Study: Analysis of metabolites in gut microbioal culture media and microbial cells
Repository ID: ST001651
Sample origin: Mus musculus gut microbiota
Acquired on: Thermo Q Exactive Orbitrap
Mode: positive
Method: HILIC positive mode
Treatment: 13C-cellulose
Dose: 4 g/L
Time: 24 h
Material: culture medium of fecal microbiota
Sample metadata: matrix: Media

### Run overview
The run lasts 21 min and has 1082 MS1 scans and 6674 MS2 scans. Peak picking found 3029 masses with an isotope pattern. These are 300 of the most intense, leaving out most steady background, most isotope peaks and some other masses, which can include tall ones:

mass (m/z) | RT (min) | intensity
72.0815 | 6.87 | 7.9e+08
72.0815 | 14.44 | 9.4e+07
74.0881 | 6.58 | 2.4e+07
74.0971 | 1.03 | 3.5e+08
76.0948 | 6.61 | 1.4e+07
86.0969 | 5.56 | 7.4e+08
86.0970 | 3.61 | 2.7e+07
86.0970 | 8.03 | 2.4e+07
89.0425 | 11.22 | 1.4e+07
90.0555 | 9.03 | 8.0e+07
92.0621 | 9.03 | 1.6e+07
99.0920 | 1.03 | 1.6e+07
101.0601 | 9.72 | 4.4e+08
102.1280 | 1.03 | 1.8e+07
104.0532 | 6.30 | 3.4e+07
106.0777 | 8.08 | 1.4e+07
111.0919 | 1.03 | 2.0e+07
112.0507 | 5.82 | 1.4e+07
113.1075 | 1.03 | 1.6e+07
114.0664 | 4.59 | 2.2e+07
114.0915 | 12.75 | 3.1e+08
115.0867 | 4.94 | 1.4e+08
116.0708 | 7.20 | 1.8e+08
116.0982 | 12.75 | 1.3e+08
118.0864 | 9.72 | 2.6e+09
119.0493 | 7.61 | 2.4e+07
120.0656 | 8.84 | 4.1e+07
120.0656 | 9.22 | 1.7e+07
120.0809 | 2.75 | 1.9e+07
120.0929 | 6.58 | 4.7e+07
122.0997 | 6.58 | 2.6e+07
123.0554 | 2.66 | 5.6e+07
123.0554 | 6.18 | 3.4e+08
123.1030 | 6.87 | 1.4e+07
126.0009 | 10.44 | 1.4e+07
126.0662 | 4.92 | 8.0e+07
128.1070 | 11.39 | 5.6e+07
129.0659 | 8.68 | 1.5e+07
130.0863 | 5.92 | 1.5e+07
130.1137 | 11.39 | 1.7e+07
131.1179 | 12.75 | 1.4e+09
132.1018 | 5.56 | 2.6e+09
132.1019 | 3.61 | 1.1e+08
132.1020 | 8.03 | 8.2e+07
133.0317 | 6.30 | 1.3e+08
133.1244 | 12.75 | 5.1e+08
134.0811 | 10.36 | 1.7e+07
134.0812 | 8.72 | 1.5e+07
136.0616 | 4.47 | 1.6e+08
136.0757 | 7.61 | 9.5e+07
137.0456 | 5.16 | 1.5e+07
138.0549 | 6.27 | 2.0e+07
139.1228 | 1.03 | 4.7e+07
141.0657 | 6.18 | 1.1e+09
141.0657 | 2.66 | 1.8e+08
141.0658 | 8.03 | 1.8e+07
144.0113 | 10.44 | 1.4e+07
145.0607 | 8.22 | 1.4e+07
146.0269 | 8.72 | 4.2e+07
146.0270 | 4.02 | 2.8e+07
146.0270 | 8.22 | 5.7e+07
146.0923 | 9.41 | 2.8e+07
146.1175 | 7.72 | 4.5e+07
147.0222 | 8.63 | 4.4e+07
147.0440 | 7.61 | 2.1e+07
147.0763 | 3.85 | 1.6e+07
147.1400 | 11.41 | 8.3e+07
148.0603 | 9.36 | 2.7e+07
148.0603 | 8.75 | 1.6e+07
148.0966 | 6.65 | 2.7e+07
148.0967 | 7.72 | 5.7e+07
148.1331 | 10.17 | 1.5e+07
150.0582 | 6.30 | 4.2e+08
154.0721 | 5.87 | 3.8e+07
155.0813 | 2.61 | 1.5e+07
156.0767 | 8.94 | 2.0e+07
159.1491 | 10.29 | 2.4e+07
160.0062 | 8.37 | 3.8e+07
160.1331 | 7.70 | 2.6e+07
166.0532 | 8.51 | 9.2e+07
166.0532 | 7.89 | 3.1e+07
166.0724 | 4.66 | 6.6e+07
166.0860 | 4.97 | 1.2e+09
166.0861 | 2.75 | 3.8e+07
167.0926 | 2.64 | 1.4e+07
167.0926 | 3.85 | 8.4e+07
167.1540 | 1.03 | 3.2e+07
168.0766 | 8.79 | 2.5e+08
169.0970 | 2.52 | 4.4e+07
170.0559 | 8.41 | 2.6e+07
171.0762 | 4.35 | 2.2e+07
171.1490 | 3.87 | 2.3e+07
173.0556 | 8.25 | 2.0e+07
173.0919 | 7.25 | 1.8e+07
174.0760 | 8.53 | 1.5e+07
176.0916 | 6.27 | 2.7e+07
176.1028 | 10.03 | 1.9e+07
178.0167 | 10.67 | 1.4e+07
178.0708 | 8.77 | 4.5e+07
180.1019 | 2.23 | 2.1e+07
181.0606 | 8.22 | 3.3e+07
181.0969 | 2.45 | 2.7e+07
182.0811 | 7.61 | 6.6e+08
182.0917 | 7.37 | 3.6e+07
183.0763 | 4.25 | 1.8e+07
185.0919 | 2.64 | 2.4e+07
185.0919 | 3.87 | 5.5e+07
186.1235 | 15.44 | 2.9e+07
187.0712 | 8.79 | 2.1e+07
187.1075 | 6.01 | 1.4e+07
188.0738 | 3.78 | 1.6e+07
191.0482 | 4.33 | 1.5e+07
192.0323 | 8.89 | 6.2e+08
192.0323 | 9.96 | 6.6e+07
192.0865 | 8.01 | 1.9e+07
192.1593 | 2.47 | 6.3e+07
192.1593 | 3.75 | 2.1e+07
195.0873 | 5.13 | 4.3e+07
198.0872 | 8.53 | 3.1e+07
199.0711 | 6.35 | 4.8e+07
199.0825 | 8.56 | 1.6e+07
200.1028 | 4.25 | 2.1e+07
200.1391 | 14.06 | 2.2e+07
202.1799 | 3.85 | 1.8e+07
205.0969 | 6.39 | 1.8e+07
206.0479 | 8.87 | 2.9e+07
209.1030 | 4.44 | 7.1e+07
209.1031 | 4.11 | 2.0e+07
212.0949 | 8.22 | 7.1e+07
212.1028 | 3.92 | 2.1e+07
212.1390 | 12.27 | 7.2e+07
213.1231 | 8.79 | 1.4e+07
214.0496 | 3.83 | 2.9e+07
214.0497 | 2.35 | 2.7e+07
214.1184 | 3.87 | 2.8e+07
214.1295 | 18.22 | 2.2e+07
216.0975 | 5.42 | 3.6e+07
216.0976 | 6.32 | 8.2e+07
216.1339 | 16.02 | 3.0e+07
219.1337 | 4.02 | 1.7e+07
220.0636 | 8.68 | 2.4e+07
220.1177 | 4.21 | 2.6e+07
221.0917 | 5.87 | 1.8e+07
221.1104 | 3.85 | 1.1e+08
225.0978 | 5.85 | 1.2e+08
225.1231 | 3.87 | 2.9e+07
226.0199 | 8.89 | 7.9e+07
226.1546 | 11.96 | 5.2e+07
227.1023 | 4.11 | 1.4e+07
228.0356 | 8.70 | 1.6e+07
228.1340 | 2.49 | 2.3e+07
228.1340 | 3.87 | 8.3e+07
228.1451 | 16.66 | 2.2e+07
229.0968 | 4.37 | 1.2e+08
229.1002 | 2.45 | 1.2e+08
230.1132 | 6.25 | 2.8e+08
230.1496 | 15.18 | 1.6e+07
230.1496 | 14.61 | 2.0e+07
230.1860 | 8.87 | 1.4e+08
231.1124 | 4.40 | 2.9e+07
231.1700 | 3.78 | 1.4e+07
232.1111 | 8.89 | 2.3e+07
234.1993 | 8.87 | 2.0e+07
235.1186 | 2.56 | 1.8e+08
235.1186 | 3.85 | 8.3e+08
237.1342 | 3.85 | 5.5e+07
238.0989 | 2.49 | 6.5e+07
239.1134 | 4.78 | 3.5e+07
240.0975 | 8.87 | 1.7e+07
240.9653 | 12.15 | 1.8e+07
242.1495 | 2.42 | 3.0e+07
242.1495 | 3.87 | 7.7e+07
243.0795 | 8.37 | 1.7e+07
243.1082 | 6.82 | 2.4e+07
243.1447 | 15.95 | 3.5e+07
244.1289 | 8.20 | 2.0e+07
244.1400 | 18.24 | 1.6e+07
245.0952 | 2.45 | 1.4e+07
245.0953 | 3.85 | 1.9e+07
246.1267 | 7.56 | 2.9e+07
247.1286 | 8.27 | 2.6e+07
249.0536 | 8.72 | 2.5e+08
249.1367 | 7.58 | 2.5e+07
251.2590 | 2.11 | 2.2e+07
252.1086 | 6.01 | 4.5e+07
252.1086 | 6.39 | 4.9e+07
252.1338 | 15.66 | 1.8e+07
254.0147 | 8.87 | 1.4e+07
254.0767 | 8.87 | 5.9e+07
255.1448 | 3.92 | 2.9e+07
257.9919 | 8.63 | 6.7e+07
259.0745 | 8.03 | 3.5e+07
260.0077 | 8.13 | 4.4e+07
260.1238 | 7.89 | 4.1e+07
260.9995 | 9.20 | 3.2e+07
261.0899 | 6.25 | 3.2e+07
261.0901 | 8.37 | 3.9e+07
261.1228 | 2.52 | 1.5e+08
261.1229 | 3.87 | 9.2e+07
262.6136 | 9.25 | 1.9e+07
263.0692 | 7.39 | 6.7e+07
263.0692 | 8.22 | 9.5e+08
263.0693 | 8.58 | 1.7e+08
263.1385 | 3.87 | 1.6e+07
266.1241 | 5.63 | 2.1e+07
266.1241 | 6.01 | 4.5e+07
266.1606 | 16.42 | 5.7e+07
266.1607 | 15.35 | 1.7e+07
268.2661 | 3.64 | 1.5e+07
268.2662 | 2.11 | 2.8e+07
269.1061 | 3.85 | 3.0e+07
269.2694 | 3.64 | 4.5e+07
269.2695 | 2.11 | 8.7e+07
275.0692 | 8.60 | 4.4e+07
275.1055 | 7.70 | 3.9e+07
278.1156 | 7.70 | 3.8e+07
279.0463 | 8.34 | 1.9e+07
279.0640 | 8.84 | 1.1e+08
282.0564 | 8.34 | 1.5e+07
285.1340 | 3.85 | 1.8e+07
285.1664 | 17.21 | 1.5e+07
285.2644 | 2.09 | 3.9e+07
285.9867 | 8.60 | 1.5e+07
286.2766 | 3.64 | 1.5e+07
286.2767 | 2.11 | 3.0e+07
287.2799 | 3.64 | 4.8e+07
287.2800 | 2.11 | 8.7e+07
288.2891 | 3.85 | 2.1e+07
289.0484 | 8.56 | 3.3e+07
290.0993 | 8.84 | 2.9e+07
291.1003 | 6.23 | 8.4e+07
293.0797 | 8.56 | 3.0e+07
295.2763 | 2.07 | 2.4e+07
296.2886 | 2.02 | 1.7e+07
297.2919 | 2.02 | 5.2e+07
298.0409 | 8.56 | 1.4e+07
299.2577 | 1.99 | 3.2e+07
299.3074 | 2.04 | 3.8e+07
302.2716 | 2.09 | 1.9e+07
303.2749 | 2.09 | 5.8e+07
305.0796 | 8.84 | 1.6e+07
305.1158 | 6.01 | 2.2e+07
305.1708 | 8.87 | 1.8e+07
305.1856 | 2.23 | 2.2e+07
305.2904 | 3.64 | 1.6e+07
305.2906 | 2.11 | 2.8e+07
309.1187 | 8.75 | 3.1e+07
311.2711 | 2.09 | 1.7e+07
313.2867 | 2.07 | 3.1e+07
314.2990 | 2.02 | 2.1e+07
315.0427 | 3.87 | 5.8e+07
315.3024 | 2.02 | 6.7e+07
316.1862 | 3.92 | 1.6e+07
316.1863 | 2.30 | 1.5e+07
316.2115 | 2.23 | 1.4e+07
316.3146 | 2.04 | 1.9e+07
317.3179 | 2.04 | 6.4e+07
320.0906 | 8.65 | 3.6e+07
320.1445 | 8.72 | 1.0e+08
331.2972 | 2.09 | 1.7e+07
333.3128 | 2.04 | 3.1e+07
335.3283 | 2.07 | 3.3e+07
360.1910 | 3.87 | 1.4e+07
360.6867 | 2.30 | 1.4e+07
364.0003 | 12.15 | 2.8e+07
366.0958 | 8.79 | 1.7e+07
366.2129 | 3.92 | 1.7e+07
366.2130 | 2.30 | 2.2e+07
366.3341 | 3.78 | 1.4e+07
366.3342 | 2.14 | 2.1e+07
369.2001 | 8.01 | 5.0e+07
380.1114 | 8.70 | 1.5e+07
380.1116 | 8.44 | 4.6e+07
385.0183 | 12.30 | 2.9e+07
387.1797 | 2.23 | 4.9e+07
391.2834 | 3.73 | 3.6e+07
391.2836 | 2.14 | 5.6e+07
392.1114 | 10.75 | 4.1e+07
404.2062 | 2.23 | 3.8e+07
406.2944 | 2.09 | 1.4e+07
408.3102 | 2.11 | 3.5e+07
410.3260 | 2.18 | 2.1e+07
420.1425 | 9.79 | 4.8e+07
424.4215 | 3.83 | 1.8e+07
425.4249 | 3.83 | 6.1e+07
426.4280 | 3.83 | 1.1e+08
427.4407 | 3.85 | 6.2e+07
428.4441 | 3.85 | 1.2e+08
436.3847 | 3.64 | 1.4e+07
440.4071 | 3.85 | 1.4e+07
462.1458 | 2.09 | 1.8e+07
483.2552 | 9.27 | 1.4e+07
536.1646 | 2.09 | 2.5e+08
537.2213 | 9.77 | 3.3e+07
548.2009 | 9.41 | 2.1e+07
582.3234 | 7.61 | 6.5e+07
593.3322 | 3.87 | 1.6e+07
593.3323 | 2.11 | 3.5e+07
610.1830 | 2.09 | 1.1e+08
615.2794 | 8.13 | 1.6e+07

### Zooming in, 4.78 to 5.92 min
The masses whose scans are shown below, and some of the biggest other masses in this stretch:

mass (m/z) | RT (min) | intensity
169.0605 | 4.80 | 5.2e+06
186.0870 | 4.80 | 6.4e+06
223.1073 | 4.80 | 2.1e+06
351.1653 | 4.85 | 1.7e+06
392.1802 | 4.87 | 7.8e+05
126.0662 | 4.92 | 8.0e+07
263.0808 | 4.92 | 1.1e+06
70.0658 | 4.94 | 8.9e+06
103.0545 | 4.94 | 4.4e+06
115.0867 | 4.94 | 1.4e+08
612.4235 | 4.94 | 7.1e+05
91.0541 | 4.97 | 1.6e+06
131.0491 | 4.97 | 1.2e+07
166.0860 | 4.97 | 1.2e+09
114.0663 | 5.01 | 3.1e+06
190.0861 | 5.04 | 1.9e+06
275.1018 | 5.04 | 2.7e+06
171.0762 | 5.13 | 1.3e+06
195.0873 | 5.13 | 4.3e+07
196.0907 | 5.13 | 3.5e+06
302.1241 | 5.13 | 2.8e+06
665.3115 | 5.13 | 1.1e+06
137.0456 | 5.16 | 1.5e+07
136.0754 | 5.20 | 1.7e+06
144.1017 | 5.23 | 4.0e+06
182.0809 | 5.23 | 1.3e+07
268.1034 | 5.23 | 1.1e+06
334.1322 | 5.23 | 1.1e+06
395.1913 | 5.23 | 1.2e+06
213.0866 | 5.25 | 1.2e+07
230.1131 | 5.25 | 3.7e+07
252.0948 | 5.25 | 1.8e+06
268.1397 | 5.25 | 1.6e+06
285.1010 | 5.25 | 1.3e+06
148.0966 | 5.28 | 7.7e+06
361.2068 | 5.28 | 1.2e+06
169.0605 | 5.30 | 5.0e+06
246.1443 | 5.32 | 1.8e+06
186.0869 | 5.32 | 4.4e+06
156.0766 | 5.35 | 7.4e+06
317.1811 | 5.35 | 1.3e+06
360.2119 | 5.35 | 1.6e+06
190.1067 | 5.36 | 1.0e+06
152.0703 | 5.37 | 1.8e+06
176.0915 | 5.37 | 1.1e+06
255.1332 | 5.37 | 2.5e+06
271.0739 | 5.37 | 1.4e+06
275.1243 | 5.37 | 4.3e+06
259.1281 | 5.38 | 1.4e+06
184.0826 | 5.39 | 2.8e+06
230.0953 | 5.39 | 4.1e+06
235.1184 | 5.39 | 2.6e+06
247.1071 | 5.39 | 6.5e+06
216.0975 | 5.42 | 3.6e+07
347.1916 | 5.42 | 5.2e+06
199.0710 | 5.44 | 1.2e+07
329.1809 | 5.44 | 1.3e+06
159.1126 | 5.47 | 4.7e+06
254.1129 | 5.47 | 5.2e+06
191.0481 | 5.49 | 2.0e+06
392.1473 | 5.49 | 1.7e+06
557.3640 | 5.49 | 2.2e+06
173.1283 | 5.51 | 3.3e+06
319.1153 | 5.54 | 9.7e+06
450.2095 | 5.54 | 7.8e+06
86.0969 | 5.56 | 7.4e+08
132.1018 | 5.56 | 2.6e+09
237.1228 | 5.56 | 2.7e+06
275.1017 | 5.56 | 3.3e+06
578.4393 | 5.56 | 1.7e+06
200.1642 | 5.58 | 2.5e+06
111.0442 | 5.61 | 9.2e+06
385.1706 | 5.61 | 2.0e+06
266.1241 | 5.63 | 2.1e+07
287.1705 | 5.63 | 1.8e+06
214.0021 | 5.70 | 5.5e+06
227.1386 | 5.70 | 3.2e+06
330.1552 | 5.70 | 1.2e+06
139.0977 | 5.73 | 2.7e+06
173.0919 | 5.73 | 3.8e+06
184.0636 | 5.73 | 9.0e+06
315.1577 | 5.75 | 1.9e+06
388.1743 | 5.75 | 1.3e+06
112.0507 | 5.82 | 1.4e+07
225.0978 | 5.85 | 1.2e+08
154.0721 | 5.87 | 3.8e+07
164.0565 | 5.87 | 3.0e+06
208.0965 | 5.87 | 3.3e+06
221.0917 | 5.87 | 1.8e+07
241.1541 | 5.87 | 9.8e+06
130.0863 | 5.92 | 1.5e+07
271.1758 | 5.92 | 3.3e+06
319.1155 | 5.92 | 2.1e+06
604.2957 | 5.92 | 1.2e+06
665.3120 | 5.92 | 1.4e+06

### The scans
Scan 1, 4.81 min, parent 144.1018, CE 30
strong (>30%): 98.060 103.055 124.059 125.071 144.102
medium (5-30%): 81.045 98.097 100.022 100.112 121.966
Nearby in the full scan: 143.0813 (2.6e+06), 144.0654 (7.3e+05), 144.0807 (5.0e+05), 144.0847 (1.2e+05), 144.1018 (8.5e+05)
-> The ion is C7H14NO2+. Much of the strong signal is not assigned to this ion. The spectrum may be mixed.

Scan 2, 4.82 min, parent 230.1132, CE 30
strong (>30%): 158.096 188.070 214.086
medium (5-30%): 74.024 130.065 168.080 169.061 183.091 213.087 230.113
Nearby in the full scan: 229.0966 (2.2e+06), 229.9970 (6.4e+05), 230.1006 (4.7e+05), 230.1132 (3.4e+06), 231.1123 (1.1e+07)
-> Ion formula probably C9H16N3O4+. A better scan would help confirm this. Much of the strong signal is not assigned to this ion.

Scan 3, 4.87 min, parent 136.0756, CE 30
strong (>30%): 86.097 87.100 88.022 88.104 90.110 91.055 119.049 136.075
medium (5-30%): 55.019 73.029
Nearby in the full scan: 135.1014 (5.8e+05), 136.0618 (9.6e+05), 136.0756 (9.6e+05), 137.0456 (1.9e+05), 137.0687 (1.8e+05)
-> The ion is C8H10NO+. Possibly formed in the source.

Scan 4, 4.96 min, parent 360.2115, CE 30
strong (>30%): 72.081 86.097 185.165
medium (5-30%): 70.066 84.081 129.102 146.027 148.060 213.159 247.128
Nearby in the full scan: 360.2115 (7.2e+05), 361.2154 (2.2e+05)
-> Likely formula C16H29N3O6 ([M+H]+, ion C16H30N3O6+). Estimated probability 0.90. Likely class: Polypeptides. A better scan would help confirm this.
Ranked candidates for C16H29N3O6 [M+H]+: Ile-Val-Glu, CCC(C)C(N)C(=O)NC(C(=O)NC(CCC(=O)O)C(=O)O)C(C)C, p=0.43; Leu-Val-Glu, CC(C)CC(N)C(=O)NC(C(=O)NC(CCC(=O)O)C(=O)O)C(C)C, p=0.05; Val-Ile-Glu, CCC(C)C(NC(=O)C(N)C(C)C)C(=O)NC(CCC(=O)O)C(=O)O, p=0.04; something else, p=0.48
Peak assignments: 247.128 C10H19N2O5+; 213.159 C11H21N2O2+; 185.165 C10H21N2O+; 148.060 C5H10NO4+; 129.102 C6H13N2O+; 86.097 C5H12N+; 84.081 C5H10N+; 72.081 C4H10N+; 70.066 C4H8N+

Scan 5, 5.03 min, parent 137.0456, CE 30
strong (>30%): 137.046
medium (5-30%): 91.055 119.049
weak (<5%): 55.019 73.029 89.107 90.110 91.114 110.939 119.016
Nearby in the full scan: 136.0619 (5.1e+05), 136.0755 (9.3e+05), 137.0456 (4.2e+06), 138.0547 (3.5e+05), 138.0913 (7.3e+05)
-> Likely formula C5H4N4O ([M+H]+, ion C5H5N4O+).

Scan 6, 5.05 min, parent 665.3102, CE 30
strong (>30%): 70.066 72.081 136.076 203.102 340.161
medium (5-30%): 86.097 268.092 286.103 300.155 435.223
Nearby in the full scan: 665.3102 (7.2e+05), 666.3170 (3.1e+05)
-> By mass alone: 86.097 C5H12N+, 72.081 C4H10N+, 70.066 C4H8N+. Possible markers: 86.097 (leucine or isoleucine immonium), 70.066 (proline immonium).

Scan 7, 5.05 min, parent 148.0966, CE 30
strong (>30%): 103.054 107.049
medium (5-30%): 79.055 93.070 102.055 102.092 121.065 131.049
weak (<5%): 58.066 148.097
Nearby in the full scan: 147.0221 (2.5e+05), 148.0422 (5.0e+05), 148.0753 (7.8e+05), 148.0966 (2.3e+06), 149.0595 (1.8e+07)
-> The ion is C6H14NO3+. Much of the strong signal is not assigned to this ion.

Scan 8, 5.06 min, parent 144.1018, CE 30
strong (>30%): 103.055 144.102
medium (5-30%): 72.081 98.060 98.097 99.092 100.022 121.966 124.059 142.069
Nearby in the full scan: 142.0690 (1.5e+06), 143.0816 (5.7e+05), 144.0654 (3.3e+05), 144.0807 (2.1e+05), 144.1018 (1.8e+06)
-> The ion is C7H14NO2+.

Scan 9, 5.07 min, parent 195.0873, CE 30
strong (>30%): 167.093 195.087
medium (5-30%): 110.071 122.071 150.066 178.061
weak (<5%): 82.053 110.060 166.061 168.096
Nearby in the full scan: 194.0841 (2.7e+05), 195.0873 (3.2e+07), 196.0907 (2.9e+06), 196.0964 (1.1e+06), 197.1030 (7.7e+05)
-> The ion is C8H11N4O2+. Estimated probability 1.00. Likely class: Carboxylic acids and derivatives.
Peak assignments: 195.087 C8H11N4O2+ (precursor); 178.061 C8H8N3O2+ loss of NH3; 167.093 C7H11N4O+ loss of CO; 166.061 C7H8N3O2+ loss of CH3N; 150.066 C7H8N3O+ loss of CH3NO; 122.071 C6H8N3+ loss of C2H3NO2; 110.071 C5H8N3+ loss of C3H3NO2; 110.060 C6H8NO+ loss of C2H3N3O

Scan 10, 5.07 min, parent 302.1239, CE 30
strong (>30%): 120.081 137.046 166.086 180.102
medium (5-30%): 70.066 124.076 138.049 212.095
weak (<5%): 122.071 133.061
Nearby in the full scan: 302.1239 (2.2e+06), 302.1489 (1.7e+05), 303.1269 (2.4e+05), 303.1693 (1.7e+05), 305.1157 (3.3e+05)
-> By mass alone: 120.081 C8H10N+, 70.066 C4H8N+. Possible markers: 120.081 (phenylalanine immonium), 70.066 (proline immonium).

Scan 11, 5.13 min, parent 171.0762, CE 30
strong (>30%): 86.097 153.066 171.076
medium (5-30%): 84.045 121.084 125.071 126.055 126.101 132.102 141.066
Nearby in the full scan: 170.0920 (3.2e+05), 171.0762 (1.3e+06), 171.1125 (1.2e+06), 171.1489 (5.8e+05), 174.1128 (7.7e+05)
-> Ion formula probably C7H11N2O3+. The spectrum may be mixed.

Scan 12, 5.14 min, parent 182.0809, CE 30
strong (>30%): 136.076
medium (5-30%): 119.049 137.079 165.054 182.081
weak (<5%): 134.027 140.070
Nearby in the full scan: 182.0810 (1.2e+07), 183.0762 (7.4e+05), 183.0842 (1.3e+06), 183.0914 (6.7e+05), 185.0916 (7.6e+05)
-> Tentatively Tyrosine, NC(Cc1ccc(O)cc1)C(=O)O or a related isomer (C9H11NO3, [M+H]+). Estimated probability 0.70.
Ranked candidates for C9H11NO3 [M+H]+: Tyrosine, NC(Cc1ccc(O)cc1)C(=O)O, p=0.44; something else, p=0.56
Peak assignments: 182.081 C9H12NO3+ (precursor); 165.054 C9H9O3+ loss of NH3; 140.070 C7H10NO2+ loss of C2H2O; 136.076 C8H10NO+ loss of CH2O2; 119.049 C8H7O+ loss of CH5NO2

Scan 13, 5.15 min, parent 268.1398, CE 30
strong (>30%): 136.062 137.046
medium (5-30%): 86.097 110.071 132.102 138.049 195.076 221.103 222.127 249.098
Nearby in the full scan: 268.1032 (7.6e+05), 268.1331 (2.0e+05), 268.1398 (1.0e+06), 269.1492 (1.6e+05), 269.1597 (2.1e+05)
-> Ion formula probably C11H18N5O3+. Estimated probability 0.53.
Peak assignments: 221.103 C10H13N4O2+ loss of CH5NO; 195.076 C9H11N2O3+ loss of C2H7N3; 137.046 C5H5N4O+; 136.062 C5H6N5+; 132.102 C6H14NO2+; 110.071 C5H8N3+; 86.097 C5H12N+

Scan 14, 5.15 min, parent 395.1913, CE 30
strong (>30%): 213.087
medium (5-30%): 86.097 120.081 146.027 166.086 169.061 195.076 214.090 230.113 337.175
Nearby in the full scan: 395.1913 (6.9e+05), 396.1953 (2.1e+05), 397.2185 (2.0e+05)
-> By mass alone: 169.061 C7H9N2O3+, 120.081 C8H10N+, 86.097 C5H12N+. Possible markers: 120.081 (phenylalanine immonium), 86.097 (leucine or isoleucine immonium).

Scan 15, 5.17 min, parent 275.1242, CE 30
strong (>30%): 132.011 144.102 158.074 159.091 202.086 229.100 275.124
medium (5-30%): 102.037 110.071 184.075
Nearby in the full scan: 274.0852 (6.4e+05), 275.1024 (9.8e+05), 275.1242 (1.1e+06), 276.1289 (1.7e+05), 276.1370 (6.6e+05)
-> Unknown.

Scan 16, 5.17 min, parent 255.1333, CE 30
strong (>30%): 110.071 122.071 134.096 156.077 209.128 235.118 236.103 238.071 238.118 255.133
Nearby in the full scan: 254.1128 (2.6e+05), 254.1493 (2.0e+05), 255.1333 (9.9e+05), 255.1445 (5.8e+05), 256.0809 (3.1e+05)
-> Neutral losses: CH2O2 to 209.128. By mass alone: 134.096 C9H12N+, 122.071 C6H8N3+.

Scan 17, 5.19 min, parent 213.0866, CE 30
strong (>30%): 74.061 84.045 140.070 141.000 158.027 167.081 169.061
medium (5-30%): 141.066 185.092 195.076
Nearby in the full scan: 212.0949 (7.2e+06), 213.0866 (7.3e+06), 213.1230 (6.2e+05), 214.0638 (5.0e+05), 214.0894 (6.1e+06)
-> Neutral losses: H2O to 195.076, CO to 185.092, CH2O2 to 167.081, C5H7NO3 to 84.045. By mass alone: 169.061 C7H9N2O3+, 141.066 C6H9N2O2+, 84.045 C4H6NO+, 74.061 C3H8NO+. Possible markers: 84.045 (glutamate or glutamine fragment).

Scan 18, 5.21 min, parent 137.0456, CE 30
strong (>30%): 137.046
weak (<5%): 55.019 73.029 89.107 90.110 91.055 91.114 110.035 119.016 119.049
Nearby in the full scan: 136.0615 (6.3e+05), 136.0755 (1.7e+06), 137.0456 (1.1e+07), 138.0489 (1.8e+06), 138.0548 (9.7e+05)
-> Neutral losses: HCN to 110.035, CH2O2 + H2O to 73.029. By mass alone: 91.055 C7H7+, 73.029 C3H5O2+. Possible markers: 91.055 (benzyl or tropylium).

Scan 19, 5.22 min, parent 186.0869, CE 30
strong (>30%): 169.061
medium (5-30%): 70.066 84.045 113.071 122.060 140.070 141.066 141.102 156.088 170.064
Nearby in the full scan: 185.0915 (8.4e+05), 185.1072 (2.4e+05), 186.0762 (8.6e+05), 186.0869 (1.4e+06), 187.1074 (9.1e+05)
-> Likely formula C7H11N3O3 ([M+H]+, ion C7H12N3O3+). Estimated probability 0.85.
Peak assignments: 169.061 C7H9N2O3+ loss of NH3; 141.066 C6H9N2O2+ loss of CH3NO; 113.071 C5H9N2O+ loss of C2H3NO2; 84.045 C4H6NO+; 70.066 C4H8N+

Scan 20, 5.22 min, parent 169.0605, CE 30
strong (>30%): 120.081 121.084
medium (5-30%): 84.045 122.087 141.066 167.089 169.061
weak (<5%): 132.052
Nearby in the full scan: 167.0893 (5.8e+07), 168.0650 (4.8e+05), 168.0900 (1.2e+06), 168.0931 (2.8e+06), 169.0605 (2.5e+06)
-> Elutes with scan 19, and the two masses fit one molecule, C7H11N3O3, as [M+H]+ there and [M+H-NH3]+ here. So this ion is probably C7H9N2O3+.

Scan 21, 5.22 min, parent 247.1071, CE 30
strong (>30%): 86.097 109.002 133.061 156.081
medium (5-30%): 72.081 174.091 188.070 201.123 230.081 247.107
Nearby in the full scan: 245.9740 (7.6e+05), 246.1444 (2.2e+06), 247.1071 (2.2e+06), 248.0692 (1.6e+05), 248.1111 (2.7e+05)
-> Ion formula probably C13H15N2O3+. Estimated probability 0.65.
Ranked candidates for C13H14N2O3 [M+H]+: O=C(O)C1Cc2c([nH]c3ccccc23)C(CO)N1, p=0.12; something else, p=0.88
Peak assignments: 247.107 C13H15N2O3+ (precursor); 230.081 C13H12NO3+ loss of NH3; 188.070 C11H10NO2+ loss of C2H5NO; 174.091 C11H12NO+ loss of C2H3NO2; 156.081 C11H10N+ loss of C2H5NO3; 133.061 C4H9N2O3+; 72.081 C4H10N+

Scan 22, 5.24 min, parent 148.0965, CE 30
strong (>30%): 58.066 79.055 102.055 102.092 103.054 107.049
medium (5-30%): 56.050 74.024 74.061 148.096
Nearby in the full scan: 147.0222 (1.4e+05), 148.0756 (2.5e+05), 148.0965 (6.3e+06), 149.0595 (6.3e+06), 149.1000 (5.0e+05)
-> The ion is C6H14NO3+. Estimated probability 0.95. Likely class: Carboxylic acids and derivatives.
Peak assignments: 148.096 C6H14NO3+ (precursor); 102.092 C5H12NO+ loss of CH2O2; 102.055 C4H8NO2+ loss of C2H6O; 74.061 C3H8NO+ loss of C3H6O2; 74.024 C2H4NO2+ loss of C4H10O; 58.066 C3H8N+ loss of C3H6O3; 56.050 C3H6N+ loss of C3H8O3

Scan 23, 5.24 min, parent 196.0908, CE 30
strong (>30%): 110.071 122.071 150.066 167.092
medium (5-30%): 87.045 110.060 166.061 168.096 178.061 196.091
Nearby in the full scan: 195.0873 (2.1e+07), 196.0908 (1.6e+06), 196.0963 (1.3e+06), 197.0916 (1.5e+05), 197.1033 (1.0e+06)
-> Tentatively Cyclo(-Gly-His), O=C1CNC(=O)C(Cc2cnc[nH]2)N1 or a related isomer (C8H10N4O2, [M+H]+). Estimated probability 0.51. Likely class: Carboxylic acids and derivatives. What was isolated is the M+1 isotope of that ion.

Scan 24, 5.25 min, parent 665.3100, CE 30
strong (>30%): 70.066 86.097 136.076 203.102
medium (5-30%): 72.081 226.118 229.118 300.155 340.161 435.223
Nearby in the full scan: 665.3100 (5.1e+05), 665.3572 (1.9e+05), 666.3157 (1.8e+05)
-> By mass alone: 86.097 C5H12N+, 72.081 C4H10N+, 70.066 C4H8N+. Possible markers: 86.097 (leucine or isoleucine immonium), 70.066 (proline immonium).

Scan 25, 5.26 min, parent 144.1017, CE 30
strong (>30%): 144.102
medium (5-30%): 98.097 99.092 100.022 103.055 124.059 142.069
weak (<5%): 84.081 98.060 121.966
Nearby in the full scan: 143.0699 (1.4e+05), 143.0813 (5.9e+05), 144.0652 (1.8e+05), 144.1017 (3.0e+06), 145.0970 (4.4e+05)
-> The ion is C7H14NO2+.

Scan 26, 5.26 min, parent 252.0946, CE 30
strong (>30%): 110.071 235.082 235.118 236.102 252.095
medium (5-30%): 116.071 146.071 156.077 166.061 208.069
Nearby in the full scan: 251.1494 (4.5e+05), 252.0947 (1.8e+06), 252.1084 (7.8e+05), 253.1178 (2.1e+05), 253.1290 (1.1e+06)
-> Ion formula probably C9H15N3NaO4+. Another ion of the same compound would help confirm this. Estimated probability 0.83.
Peak assignments: 252.095 C9H15N3NaO4+ (precursor); 208.069 C7H11N3NaO3+ loss of C2H4O; 166.061 C7H8N3O2+; 156.077 C6H10N3O2+ loss of C3H5NaO2; 146.071 C8H8N3+; 116.071 C5H10NO2+; 110.071 C5H8N3+

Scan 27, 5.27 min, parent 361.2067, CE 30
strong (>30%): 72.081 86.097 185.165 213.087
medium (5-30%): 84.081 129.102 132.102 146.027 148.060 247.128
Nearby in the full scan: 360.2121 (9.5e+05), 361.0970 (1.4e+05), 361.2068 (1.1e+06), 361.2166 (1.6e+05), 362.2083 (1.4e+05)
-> By mass alone: 86.097 C5H12N+, 84.081 C5H10N+, 72.081 C4H10N+. Possible markers: 86.097 (leucine or isoleucine immonium).

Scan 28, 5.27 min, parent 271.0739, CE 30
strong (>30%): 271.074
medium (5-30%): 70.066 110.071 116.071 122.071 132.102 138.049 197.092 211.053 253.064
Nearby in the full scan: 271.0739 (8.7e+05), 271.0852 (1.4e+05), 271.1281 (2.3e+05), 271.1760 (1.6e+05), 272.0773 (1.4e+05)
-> Neutral losses: H2O to 253.064, C2H4O2 to 211.053. By mass alone: 116.071 C5H10NO2+, 70.066 C4H8N+. Possible markers: 70.066 (proline immonium).

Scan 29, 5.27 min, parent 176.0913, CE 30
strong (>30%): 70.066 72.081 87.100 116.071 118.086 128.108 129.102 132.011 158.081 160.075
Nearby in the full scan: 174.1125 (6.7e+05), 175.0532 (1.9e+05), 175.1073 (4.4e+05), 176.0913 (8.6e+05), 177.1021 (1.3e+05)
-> Likely formula C7H13NO4 ([M+H]+, ion C7H14NO4+).

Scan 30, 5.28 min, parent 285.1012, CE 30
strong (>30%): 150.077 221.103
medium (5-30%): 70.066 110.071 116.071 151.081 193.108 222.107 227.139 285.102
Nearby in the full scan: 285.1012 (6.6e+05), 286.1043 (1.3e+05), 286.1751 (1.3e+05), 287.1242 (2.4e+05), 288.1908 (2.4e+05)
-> By mass alone: 116.071 C5H10NO2+, 70.066 C4H8N+.

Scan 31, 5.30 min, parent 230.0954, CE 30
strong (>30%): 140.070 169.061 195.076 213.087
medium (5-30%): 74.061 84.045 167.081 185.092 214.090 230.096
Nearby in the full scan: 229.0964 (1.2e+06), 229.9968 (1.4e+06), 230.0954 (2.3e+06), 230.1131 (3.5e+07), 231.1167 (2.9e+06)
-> By mass alone: 84.045 C4H6NO+, 74.061 C3H8NO+. The spectrum may be mixed.

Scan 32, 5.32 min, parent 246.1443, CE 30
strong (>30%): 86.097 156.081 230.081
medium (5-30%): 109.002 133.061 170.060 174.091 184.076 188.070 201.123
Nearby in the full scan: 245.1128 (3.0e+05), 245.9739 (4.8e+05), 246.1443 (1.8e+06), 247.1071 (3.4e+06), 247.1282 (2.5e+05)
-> Likely formula C10H19N3O4 ([M+H]+, ion C10H20N3O4+). Much of the strong signal is not assigned to this ion.

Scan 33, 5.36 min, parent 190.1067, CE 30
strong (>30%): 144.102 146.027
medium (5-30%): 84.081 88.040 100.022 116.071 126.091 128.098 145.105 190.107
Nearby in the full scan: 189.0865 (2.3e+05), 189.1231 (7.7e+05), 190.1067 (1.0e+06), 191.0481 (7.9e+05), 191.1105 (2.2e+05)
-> The ion is C8H16NO4+. Much of the strong signal is not assigned to this ion.

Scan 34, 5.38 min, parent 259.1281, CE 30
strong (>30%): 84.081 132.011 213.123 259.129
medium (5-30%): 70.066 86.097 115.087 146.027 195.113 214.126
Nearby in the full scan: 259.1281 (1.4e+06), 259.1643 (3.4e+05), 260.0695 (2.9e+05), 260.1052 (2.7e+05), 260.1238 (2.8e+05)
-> Likely formula C11H18N2O5 ([M+H]+, ion C11H19N2O5+). Estimated probability 0.88. Likely class: Carboxylic acids and derivatives.
Peak assignments: 259.129 C11H19N2O5+ (precursor); 213.123 C10H17N2O3+ loss of CH2O2; 195.113 C10H15N2O2+ loss of CH2O2 + H2O; 115.087 C5H11N2O+; 86.097 C5H12N+; 84.081 C5H10N+; 70.066 C4H8N+

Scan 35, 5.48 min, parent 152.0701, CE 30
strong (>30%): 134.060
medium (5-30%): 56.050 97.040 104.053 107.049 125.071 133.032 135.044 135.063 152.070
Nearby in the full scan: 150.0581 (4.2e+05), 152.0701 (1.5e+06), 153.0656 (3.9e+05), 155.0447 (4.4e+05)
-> Likely formula C8H9NO2 ([M+H]+, ion C8H10NO2+). Estimated probability 0.87.
Ranked candidates for C8H9NO2 [M+H]+: N-Methylanthranilic Acid, CNc1ccccc1C(=O)O, p=0.16; something else, p=0.84
Peak assignments: 152.070 C8H10NO2+ (precursor); 135.044 C8H7O2+ loss of NH3; 134.060 C8H8NO+ loss of H2O; 107.049 C7H7O+ loss of CH3NO; 56.050 C3H6N+ loss of C5H4O2

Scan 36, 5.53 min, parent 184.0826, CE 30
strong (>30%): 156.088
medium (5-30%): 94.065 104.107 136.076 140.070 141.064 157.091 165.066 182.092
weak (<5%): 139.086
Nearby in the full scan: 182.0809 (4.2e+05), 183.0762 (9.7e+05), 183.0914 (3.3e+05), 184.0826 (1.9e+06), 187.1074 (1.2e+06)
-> Neutral losses: CO to 156.088.

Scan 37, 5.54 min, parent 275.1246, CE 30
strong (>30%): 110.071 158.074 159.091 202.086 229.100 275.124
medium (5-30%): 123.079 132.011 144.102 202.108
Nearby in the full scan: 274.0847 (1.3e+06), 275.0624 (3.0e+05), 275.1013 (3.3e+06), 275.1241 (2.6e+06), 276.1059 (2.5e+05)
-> By mass alone: 159.091 C10H11N2+. Possible markers: 159.091 (tryptophan immonium). The spectrum may be mixed.

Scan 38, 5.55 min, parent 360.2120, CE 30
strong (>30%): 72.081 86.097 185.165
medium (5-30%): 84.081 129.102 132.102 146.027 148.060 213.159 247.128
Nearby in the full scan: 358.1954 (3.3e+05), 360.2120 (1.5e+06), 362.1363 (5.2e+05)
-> Ion formula probably C16H30N3O6+. A better scan would help confirm this. Estimated probability 0.77.
Ranked candidates for C16H29N3O6 [M+H]+: Leu-Asp-Leu, CC(C)CC(N)C(=O)NC(CC(=O)O)C(=O)NC(CC(C)C)C(=O)O, p=0.09; Ile-Asp-Ile, CCC(C)C(N)C(=O)NC(CC(=O)O)C(=O)NC(C(=O)O)C(C)CC, p=0.08; Leu-Val-Glu, CC(C)CC(N)C(=O)NC(C(=O)NC(CCC(=O)O)C(=O)O)C(C)C, p=0.06; Leu-Asp-Ile, CCC(C)C(NC(=O)C(CC(=O)O)NC(=O)C(N)CC(C)C)C(=O)O, p=0.06; something else, p=0.71
Peak assignments: 247.128 C10H19N2O5+; 213.159 C11H21N2O2+; 185.165 C10H21N2O+; 148.060 C5H10NO4+; 132.102 C6H14NO2+; 129.102 C6H13N2O+; 86.097 C5H12N+; 84.081 C5H10N+; 72.081 C4H10N+

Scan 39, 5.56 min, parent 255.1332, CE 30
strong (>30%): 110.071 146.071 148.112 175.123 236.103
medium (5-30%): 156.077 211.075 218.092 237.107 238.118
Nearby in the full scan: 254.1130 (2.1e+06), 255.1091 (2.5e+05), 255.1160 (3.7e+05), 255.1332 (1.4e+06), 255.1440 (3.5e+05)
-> Ion formula probably C12H19N2O4+. Another ion of the same compound would help confirm this. Much of the strong signal is not assigned to this ion.

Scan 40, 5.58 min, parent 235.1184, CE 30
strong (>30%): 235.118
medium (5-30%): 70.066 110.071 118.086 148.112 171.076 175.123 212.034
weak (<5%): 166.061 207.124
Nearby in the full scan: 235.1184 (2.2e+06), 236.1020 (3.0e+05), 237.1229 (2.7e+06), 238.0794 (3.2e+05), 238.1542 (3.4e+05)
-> Ion formula probably C11H15N4O2+. Another ion of the same compound would help confirm this. Estimated probability 0.89.
Peak assignments: 235.118 C11H15N4O2+ (precursor); 207.124 C10H15N4O+ loss of CO; 166.061 C7H8N3O2+ loss of C4H7N; 148.112 C10H14N+ loss of CHN3O2; 118.086 C5H12NO2+; 110.071 C5H8N3+; 70.066 C4H8N+

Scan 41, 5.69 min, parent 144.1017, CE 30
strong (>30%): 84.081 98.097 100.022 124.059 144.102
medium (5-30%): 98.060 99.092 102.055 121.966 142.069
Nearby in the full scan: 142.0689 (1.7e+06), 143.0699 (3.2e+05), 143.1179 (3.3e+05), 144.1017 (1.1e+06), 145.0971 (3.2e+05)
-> The ion is C7H14NO2+. Estimated probability 1.00.
Peak assignments: 144.102 C7H14NO2+ (precursor); 102.055 C4H8NO2+ loss of C3H6; 98.097 C6H12N+ loss of CH2O2; 98.060 C5H8NO+ loss of C2H6O; 84.081 C5H10N+ loss of C2H4O2

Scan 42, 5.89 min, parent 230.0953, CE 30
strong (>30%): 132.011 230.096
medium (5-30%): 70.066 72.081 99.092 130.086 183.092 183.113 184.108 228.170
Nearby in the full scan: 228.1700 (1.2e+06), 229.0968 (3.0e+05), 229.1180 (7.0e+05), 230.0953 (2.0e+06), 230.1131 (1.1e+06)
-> Ranked ion formulas (unconfirmed): C9H16N3O2S+ 0.38. By mass alone: 99.092 C5H11N2+, 72.081 C4H10N+, 70.066 C4H8N+. Possible markers: 70.066 (proline immonium).

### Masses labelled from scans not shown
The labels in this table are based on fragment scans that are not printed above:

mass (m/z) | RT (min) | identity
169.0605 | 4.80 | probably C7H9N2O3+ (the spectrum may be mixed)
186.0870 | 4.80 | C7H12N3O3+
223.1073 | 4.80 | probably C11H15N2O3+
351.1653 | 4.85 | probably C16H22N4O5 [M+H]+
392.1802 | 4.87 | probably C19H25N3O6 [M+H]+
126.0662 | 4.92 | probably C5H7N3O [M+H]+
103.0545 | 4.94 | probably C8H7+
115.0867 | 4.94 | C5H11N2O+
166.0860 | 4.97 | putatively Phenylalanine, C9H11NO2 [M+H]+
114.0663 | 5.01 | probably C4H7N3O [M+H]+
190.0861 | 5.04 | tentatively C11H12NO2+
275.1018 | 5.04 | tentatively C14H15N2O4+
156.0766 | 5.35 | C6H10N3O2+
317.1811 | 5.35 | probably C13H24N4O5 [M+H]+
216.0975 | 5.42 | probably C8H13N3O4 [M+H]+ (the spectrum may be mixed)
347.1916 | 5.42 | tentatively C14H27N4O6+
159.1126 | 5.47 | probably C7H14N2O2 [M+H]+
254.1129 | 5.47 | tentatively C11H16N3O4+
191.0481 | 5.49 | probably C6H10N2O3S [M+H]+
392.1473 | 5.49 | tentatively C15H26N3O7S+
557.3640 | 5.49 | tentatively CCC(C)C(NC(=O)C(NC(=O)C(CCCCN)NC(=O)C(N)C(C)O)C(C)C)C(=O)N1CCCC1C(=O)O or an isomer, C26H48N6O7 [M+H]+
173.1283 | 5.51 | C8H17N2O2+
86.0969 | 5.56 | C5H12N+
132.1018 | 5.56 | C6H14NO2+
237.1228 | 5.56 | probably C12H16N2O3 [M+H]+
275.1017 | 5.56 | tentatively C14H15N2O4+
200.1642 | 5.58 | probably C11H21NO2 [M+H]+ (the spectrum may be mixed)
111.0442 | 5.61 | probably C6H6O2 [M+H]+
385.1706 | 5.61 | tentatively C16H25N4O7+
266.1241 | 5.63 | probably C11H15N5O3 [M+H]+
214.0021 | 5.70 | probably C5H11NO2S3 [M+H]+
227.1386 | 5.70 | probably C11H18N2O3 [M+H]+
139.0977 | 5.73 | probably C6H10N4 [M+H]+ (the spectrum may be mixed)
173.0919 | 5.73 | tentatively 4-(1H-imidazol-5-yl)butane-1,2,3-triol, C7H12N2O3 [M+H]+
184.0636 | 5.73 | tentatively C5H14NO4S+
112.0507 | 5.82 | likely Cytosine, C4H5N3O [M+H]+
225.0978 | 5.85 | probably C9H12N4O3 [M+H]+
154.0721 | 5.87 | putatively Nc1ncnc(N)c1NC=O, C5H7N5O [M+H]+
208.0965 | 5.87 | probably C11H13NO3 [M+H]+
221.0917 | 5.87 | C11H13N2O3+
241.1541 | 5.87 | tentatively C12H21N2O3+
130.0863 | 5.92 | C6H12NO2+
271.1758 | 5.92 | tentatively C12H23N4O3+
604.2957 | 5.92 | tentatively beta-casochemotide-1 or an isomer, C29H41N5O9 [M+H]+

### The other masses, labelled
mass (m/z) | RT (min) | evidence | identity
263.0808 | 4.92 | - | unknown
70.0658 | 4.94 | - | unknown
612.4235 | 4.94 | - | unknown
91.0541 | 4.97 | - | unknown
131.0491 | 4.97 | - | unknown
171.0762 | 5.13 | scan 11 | tentatively C7H11N2O3+ (the spectrum may be mixed)
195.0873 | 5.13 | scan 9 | C8H11N4O2+
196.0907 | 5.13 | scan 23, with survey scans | probably an isotope peak of 195.0873
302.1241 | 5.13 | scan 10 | unknown
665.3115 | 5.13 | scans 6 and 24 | unknown
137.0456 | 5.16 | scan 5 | probably C5H4N4O [M+H]+
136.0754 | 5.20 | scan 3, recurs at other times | probably C8H10NO+ (perhaps background, or a peak's tail)
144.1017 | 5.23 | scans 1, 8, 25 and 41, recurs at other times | probably C7H14NO2+ (the spectrum may be mixed) (perhaps background, or a peak's tail)
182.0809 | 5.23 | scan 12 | tentatively Tyrosine or an isomer, C9H11NO3 [M+H]+
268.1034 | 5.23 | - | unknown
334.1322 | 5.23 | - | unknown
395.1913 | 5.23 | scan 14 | unknown
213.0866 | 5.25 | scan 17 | unknown
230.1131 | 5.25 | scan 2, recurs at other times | tentatively C9H16N3O4+ (the spectrum may be mixed) (perhaps background, or a peak's tail)
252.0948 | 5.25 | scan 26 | tentatively C9H15N3NaO4+
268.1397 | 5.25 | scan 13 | tentatively C11H18N5O3+
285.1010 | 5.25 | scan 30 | unknown
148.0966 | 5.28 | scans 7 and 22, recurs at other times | probably C6H14NO3+ (the spectrum may be mixed) (perhaps background, or a peak's tail)
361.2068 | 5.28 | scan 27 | unknown
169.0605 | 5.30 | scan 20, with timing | probably [M+H-NH3]+ of the molecule that gives 186.0869 (C7H11N3O3)
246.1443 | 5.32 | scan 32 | probably C10H19N3O4 [M+H]+ (the spectrum may be mixed)
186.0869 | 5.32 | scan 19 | probably C7H11N3O3 [M+H]+
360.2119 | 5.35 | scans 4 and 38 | probably C16H29N3O6 [M+H]+
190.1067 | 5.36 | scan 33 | probably C8H16NO4+ (the spectrum may be mixed)
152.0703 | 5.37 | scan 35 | probably C8H9NO2 [M+H]+
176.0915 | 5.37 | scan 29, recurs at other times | probably C7H13NO4 [M+H]+ (perhaps background, or a peak's tail)
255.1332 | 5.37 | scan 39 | tentatively C12H19N2O4+ (the spectrum may be mixed)
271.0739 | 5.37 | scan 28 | unknown
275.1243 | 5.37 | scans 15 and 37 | unknown
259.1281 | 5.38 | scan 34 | probably C11H18N2O5 [M+H]+
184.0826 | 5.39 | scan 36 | unknown
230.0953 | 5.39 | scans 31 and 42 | unknown
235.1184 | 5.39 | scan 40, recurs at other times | tentatively C11H15N4O2+ (perhaps background, or a peak's tail)
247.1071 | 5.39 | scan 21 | tentatively C13H15N2O3+
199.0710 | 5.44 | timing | probably [M+H-NH3]+ of the molecule that gives 216.0975 (C8H13N3O4)
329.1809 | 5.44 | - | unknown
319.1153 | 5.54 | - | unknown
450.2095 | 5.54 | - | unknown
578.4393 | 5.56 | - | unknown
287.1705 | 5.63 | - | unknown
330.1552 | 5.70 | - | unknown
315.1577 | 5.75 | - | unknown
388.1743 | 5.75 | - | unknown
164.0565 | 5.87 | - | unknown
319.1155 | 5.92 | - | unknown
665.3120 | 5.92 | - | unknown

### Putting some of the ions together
- At 5.32 min, 2 masses probably come from one molecule, C7H11N3O3: 186.0869 [M+H]+ and 169.0605 [M+H-NH3]+.
- At 5.42 min, 2 masses probably come from one molecule, C8H13N3O4: 216.0975 [M+H]+ and 199.0710 [M+H-NH3]+.